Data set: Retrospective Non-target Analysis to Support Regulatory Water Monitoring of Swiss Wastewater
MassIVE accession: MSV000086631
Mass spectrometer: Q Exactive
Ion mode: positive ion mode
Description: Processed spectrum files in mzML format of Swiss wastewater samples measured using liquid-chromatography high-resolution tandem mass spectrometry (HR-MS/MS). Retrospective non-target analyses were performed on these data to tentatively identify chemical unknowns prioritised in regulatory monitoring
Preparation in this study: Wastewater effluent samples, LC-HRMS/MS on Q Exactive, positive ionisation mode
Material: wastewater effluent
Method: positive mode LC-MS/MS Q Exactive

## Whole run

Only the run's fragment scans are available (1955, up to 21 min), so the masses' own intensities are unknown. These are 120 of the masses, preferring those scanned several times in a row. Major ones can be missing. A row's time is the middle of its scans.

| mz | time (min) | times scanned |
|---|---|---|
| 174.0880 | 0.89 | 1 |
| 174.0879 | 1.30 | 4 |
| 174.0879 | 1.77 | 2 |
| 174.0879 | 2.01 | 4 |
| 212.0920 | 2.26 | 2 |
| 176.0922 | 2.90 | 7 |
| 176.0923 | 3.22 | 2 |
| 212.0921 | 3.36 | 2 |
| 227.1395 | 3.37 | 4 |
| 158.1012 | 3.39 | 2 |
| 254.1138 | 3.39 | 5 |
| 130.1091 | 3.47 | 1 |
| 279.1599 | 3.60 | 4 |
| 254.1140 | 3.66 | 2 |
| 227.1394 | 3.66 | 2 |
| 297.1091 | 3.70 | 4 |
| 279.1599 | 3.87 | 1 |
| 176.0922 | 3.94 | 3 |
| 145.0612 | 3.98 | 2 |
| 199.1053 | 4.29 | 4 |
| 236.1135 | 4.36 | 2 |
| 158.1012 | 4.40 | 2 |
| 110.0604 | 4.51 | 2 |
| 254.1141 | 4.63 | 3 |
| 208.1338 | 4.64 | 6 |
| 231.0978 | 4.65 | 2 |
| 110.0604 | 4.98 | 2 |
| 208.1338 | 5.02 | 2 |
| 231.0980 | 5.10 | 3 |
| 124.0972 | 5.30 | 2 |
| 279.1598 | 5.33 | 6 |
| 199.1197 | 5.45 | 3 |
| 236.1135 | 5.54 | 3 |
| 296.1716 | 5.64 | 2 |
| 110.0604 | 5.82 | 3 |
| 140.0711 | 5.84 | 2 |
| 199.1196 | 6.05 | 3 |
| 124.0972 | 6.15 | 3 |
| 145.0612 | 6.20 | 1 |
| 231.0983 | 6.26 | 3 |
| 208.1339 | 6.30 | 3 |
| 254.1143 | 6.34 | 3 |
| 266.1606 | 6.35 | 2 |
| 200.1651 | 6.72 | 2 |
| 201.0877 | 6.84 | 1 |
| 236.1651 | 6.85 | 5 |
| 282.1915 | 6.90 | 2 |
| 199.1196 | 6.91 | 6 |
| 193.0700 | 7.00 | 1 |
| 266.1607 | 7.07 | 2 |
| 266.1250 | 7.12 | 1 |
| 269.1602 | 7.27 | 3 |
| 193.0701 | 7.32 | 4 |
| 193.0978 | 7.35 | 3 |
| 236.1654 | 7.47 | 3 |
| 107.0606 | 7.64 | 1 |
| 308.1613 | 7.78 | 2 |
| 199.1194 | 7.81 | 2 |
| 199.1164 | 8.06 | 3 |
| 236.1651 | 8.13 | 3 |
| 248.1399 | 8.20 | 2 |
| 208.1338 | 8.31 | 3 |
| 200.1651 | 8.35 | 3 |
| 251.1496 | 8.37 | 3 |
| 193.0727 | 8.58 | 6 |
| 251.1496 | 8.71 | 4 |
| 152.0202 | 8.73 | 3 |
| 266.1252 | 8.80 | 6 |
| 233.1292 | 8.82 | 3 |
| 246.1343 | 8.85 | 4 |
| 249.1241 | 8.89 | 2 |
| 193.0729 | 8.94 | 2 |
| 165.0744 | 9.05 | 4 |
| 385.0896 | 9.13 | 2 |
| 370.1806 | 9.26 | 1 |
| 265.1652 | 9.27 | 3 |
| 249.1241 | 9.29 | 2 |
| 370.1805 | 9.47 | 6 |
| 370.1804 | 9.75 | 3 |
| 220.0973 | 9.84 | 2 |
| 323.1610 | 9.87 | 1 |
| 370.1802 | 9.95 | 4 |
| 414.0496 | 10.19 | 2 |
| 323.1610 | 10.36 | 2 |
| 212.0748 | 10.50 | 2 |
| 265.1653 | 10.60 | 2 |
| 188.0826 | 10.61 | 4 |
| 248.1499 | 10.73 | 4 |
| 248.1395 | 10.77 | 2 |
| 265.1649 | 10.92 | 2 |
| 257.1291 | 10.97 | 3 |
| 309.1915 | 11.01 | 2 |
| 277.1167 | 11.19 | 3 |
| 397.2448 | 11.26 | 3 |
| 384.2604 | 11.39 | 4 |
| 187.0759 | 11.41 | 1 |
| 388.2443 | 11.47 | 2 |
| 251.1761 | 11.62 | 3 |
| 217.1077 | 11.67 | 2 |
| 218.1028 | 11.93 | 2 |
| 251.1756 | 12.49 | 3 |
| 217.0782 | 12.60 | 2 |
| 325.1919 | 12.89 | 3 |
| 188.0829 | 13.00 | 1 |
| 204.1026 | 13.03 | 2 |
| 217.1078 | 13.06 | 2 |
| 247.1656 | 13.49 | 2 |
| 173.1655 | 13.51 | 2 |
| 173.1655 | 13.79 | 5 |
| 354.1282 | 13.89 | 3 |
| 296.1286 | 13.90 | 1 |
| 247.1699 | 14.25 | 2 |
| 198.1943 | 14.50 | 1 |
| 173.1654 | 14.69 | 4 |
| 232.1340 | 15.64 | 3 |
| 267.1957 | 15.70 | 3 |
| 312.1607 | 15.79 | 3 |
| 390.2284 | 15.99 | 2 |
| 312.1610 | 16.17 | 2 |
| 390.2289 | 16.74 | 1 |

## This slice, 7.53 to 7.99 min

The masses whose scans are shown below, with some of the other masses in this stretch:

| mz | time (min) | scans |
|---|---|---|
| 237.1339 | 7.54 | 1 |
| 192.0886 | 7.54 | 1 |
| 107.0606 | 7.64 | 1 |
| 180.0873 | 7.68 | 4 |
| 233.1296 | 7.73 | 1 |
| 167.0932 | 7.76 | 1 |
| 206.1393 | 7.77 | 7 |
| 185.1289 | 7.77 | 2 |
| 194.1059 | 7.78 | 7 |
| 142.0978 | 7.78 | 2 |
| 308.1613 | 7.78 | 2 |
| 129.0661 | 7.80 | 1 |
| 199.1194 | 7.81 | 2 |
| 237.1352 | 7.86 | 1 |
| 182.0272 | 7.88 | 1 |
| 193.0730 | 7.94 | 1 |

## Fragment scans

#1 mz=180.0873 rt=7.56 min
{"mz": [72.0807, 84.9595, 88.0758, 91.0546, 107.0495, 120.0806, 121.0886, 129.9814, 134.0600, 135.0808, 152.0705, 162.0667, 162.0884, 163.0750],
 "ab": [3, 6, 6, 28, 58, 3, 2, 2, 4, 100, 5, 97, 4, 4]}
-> Small ions: 88.0758 C4H10NO+. No formula scored well. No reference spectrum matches.

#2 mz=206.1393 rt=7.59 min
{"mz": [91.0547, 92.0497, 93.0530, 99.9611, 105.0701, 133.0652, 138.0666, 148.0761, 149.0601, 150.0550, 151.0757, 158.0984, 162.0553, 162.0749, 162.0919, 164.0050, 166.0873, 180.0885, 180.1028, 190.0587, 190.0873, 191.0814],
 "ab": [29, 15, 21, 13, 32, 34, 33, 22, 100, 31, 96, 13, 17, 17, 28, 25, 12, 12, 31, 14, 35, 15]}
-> No formula scored well. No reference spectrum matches.

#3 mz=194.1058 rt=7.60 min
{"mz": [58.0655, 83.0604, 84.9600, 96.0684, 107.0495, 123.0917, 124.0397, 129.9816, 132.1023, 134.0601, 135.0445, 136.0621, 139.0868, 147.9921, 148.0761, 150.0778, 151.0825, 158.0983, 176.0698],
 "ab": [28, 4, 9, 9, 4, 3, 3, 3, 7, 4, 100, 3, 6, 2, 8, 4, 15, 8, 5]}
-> Small ions: 139.0868 C7H11N2O+, 58.0655 C3H8N+. No formula scored well. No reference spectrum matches.

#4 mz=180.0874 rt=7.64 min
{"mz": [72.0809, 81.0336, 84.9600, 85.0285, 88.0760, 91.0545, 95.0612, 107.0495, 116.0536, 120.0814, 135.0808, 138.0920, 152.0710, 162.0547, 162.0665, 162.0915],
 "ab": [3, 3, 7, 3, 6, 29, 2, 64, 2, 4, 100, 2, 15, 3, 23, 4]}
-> Small ions: 88.0760 C4H10NO+. No formula scored well. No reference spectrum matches.

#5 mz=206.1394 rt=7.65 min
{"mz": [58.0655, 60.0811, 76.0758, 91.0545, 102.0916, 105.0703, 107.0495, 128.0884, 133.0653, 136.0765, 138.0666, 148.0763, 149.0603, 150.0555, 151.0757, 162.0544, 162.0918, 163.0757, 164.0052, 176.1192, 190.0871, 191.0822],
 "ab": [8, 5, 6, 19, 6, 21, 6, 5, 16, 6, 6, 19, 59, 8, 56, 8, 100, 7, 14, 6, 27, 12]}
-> Small ions: 102.0916 C5H12NO+, 76.0758 C3H10NO+, 60.0811 C3H10N+, 58.0655 C3H8N+. No formula scored well. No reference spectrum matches.

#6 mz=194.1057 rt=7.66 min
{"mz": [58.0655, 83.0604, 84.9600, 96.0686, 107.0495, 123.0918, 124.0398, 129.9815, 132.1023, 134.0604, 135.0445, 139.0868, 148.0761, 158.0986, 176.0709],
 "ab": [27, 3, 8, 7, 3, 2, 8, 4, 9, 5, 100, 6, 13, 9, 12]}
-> Small ions: 139.0868 C7H11N2O+, 124.0398 C6H6NO2+, 58.0655 C3H8N+. No formula scored well. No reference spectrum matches.

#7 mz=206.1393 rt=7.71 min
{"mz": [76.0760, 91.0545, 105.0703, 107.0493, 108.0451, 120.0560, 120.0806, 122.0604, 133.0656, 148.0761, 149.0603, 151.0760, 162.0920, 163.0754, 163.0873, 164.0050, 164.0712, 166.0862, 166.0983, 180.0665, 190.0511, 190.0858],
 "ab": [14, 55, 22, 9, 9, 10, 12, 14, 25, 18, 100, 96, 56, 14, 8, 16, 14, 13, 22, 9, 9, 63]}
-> Tentative composition C9H20NO4+. The call may need more than this one scan. Some main peaks are unassigned, so the spectrum may be mixed.

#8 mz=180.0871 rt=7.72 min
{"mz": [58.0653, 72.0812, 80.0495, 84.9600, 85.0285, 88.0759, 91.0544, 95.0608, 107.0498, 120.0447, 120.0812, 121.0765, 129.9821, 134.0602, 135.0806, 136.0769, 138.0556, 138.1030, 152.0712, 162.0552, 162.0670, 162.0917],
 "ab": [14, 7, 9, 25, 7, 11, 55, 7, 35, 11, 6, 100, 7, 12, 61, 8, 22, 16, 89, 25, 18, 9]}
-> Small ions: 95.0608 C5H7N2+, 88.0759 C4H10NO+, 72.0812 C4H10N+, 58.0653 C3H8N+. No formula scored well. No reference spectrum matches.

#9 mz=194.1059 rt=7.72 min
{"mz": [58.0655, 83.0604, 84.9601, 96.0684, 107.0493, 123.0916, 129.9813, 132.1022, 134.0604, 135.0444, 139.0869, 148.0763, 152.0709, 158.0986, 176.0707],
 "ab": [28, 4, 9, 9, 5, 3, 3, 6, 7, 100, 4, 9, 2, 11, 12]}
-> Small ions: 58.0655 C3H8N+. No formula scored well. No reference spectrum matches.

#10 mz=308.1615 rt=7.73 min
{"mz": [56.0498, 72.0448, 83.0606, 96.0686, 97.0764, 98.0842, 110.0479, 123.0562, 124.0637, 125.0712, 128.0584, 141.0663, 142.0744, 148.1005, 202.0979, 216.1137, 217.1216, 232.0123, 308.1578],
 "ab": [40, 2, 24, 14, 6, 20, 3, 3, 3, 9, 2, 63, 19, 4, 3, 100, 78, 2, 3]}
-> Tentative formulas, best first: C15H22N3O4+, score 0.74. If right, neutral C15H21N3O4, [M+H]+. Under C15H22N3O4+: assigned ions: 216.1137 C12H14N3O+, 141.0663 C6H9N2O2+, 125.0712 C6H9N2O+, 97.0764 C5H9N2+, 83.0606 C4H7N2+, 56.0498 C3H6N+. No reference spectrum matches.

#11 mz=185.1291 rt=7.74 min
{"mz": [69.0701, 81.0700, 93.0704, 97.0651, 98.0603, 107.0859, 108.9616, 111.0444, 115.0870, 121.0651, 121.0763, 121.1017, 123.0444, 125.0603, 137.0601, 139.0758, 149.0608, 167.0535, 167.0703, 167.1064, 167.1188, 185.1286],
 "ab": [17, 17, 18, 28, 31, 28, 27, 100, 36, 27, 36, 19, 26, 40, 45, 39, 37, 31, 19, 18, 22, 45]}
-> Tentative composition C9H17N2O2+.
Peak assignments: m/z 69.0701 C5H9+; m/z 81.0700 C6H9+; m/z 93.0704 C7H9+ (C2H8N2O2 lost); m/z 97.0651 C6H9O+ (C3H8N2O lost); m/z 98.0603 C5H8NO+ (C4H9NO lost); m/z 107.0859 C8H11+ (CH6N2O2 lost); m/z 111.0444 C6H7O2+ (C3H10N2 lost); m/z 115.0870 C5H11N2O+ (C4H6O lost); m/z 121.0651 C8H9O+; m/z 121.0763 C7H9N2+; m/z 125.0603 C7H9O2+ (C2H8N2 lost); m/z 139.0758 C8H11O2+ (CH6N2 lost); m/z 167.1188 C9H15N2O+ (H2O lost); m/z 185.1286 precursor

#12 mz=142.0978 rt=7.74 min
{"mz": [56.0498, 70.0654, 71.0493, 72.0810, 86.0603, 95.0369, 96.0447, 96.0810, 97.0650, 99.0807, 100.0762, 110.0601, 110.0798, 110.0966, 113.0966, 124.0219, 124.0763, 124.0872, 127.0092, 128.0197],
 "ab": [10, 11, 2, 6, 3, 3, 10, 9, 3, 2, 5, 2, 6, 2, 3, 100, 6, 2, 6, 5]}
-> Tentative composition C6H12N3O+. May be an in-source fragment.

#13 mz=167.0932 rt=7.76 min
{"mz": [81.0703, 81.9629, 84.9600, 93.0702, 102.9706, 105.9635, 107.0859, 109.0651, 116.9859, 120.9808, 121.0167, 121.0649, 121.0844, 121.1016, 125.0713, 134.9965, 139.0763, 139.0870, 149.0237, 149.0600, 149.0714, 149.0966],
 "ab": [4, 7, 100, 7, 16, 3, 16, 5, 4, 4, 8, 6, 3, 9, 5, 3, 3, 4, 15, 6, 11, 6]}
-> Tentative composition C7H11N4O+. Some main peaks are unassigned, so the spectrum may be mixed.

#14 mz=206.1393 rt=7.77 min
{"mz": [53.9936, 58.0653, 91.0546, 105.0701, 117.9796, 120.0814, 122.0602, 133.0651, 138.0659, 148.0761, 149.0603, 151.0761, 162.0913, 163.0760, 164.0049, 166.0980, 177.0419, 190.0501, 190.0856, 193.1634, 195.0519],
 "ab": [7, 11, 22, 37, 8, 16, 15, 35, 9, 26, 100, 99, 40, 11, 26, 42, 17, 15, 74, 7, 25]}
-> Small ions: 58.0653 C3H8N+. No formula scored well. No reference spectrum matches.

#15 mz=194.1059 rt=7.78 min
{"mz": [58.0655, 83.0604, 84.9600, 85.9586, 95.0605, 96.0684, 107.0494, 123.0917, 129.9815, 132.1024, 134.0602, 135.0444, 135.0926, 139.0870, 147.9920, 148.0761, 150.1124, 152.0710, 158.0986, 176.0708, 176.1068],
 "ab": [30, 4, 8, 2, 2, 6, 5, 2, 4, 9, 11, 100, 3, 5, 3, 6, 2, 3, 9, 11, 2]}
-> Small ions: 58.0655 C3H8N+. No formula scored well. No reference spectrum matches.

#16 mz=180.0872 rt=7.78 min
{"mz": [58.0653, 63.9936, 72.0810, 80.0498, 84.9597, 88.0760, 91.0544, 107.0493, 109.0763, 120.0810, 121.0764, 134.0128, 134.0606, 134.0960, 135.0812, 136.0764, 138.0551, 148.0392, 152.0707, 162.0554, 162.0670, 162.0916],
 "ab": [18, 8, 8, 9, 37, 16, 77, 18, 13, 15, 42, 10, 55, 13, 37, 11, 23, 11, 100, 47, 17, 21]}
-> Tentative composition C6H14NO5+. The call may need more than this one scan.

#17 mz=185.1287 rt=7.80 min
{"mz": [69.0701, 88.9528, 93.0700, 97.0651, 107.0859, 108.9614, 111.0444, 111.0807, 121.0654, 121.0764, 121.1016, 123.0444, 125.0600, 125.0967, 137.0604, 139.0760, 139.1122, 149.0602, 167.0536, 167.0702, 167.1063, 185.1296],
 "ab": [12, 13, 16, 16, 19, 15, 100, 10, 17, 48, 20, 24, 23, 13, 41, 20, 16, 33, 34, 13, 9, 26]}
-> Likely formula C9H16N2O2 ([M+H]+, ion C9H17N2O2+).
Peak assignments: m/z 69.0701 C5H9+; m/z 93.0700 C7H9+ (C2H8N2O2 lost); m/z 97.0651 C6H9O+ (C3H8N2O lost); m/z 107.0859 C8H11+ (CH6N2O2 lost); m/z 111.0444 C6H7O2+ (C3H10N2 lost); m/z 111.0807 C7H11O+ (C2H6N2O lost); m/z 121.0654 C8H9O+; m/z 121.0764 C7H9N2+; m/z 125.0600 C7H9O2+ (C2H8N2 lost); m/z 125.0967 C8H13O+ (CH4N2O lost); m/z 139.0760 C8H11O2+ (CH6N2 lost); m/z 185.1296 precursor

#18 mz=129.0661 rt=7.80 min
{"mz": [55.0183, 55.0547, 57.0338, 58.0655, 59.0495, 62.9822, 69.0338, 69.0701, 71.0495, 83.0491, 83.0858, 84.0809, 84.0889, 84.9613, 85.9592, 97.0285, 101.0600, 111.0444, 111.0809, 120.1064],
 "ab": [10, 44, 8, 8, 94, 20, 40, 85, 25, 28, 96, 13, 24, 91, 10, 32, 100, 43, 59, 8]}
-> The ion is C5H9N2O2+.

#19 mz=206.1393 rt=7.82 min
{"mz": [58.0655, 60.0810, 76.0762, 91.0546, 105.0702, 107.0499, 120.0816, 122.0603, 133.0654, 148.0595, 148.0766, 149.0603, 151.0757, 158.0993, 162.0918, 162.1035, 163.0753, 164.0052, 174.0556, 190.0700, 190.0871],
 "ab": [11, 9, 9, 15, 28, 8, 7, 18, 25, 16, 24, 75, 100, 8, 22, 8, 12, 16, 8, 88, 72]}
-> Tentative composition C9H20NO4+. The call may need more than this one scan. Some main peaks are unassigned, so the spectrum may be mixed.

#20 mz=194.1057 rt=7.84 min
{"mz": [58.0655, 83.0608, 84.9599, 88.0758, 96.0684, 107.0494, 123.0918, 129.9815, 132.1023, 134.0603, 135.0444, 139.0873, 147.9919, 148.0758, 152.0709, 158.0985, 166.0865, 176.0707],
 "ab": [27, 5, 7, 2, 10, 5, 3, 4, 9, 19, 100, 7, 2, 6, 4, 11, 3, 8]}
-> Small ions: 148.0758 C9H10NO+, 139.0873 C7H11N2O+, 83.0608 C4H7N2+, 58.0655 C3H8N+. No formula scored well. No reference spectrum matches.

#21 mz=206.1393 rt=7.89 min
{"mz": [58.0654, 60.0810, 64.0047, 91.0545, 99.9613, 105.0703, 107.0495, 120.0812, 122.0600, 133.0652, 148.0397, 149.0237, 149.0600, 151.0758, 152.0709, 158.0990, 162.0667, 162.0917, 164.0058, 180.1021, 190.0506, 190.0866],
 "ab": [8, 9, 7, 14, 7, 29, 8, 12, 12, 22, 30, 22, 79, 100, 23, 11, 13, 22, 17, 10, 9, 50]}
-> Small ions: 60.0810 C3H10N+, 58.0654 C3H8N+. No formula scored well. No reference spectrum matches.

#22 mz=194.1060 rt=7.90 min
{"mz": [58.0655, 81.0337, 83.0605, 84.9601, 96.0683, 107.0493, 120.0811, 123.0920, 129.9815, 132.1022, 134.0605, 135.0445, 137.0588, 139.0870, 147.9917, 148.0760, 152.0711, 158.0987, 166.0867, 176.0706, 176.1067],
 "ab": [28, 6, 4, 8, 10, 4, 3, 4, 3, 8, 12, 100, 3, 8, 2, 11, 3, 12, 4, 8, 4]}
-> Small ions: 139.0870 C7H11N2O+, 58.0655 C3H8N+. No formula scored well. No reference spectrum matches.

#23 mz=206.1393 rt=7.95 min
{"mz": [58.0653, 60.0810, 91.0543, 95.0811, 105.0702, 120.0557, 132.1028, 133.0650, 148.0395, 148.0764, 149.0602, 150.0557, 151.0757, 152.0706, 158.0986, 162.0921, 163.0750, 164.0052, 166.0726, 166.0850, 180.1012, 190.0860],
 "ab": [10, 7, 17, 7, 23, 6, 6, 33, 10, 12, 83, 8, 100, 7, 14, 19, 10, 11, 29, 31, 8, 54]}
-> Small ions: 120.0557 C6H6N3+, 60.0810 C3H10N+, 58.0653 C3H8N+. No formula scored well. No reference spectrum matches.

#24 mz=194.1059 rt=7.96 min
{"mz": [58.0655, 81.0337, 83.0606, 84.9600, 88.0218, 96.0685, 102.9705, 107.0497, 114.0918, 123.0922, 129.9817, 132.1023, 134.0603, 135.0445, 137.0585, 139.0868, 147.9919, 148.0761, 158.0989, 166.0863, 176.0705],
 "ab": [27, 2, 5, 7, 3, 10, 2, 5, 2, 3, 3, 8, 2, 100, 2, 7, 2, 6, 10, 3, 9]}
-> Small ions: 139.0868 C7H11N2O+, 58.0655 C3H8N+. No formula scored well. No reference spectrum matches.

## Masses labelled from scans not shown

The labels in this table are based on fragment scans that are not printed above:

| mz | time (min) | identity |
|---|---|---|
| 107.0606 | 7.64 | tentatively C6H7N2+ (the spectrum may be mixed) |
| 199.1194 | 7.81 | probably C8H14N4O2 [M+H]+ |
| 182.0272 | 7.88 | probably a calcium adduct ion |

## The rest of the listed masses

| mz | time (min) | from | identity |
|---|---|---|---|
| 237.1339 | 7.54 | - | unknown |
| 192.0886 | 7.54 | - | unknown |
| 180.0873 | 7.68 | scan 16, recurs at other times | tentatively C6H14NO5+ (perhaps background, or a peak's tail) |
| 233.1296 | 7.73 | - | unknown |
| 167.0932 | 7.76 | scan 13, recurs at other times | tentatively C7H11N4O+ (the spectrum may be mixed) (perhaps background, or a peak's tail) |
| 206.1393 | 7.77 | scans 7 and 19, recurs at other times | tentatively C9H20NO4+ (the spectrum may be mixed) (perhaps background, or a peak's tail) |
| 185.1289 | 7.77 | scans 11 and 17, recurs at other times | probably C9H16N2O2 [M+H]+ (perhaps background, or a peak's tail) |
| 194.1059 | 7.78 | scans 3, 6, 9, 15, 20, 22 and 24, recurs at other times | unknown (perhaps background, or a peak's tail) |
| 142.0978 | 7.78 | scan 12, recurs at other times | tentatively C6H12N3O+ (perhaps background, or a peak's tail) |
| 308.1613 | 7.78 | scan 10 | unknown |
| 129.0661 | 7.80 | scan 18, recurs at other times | probably C5H9N2O2+ (perhaps background, or a peak's tail) |
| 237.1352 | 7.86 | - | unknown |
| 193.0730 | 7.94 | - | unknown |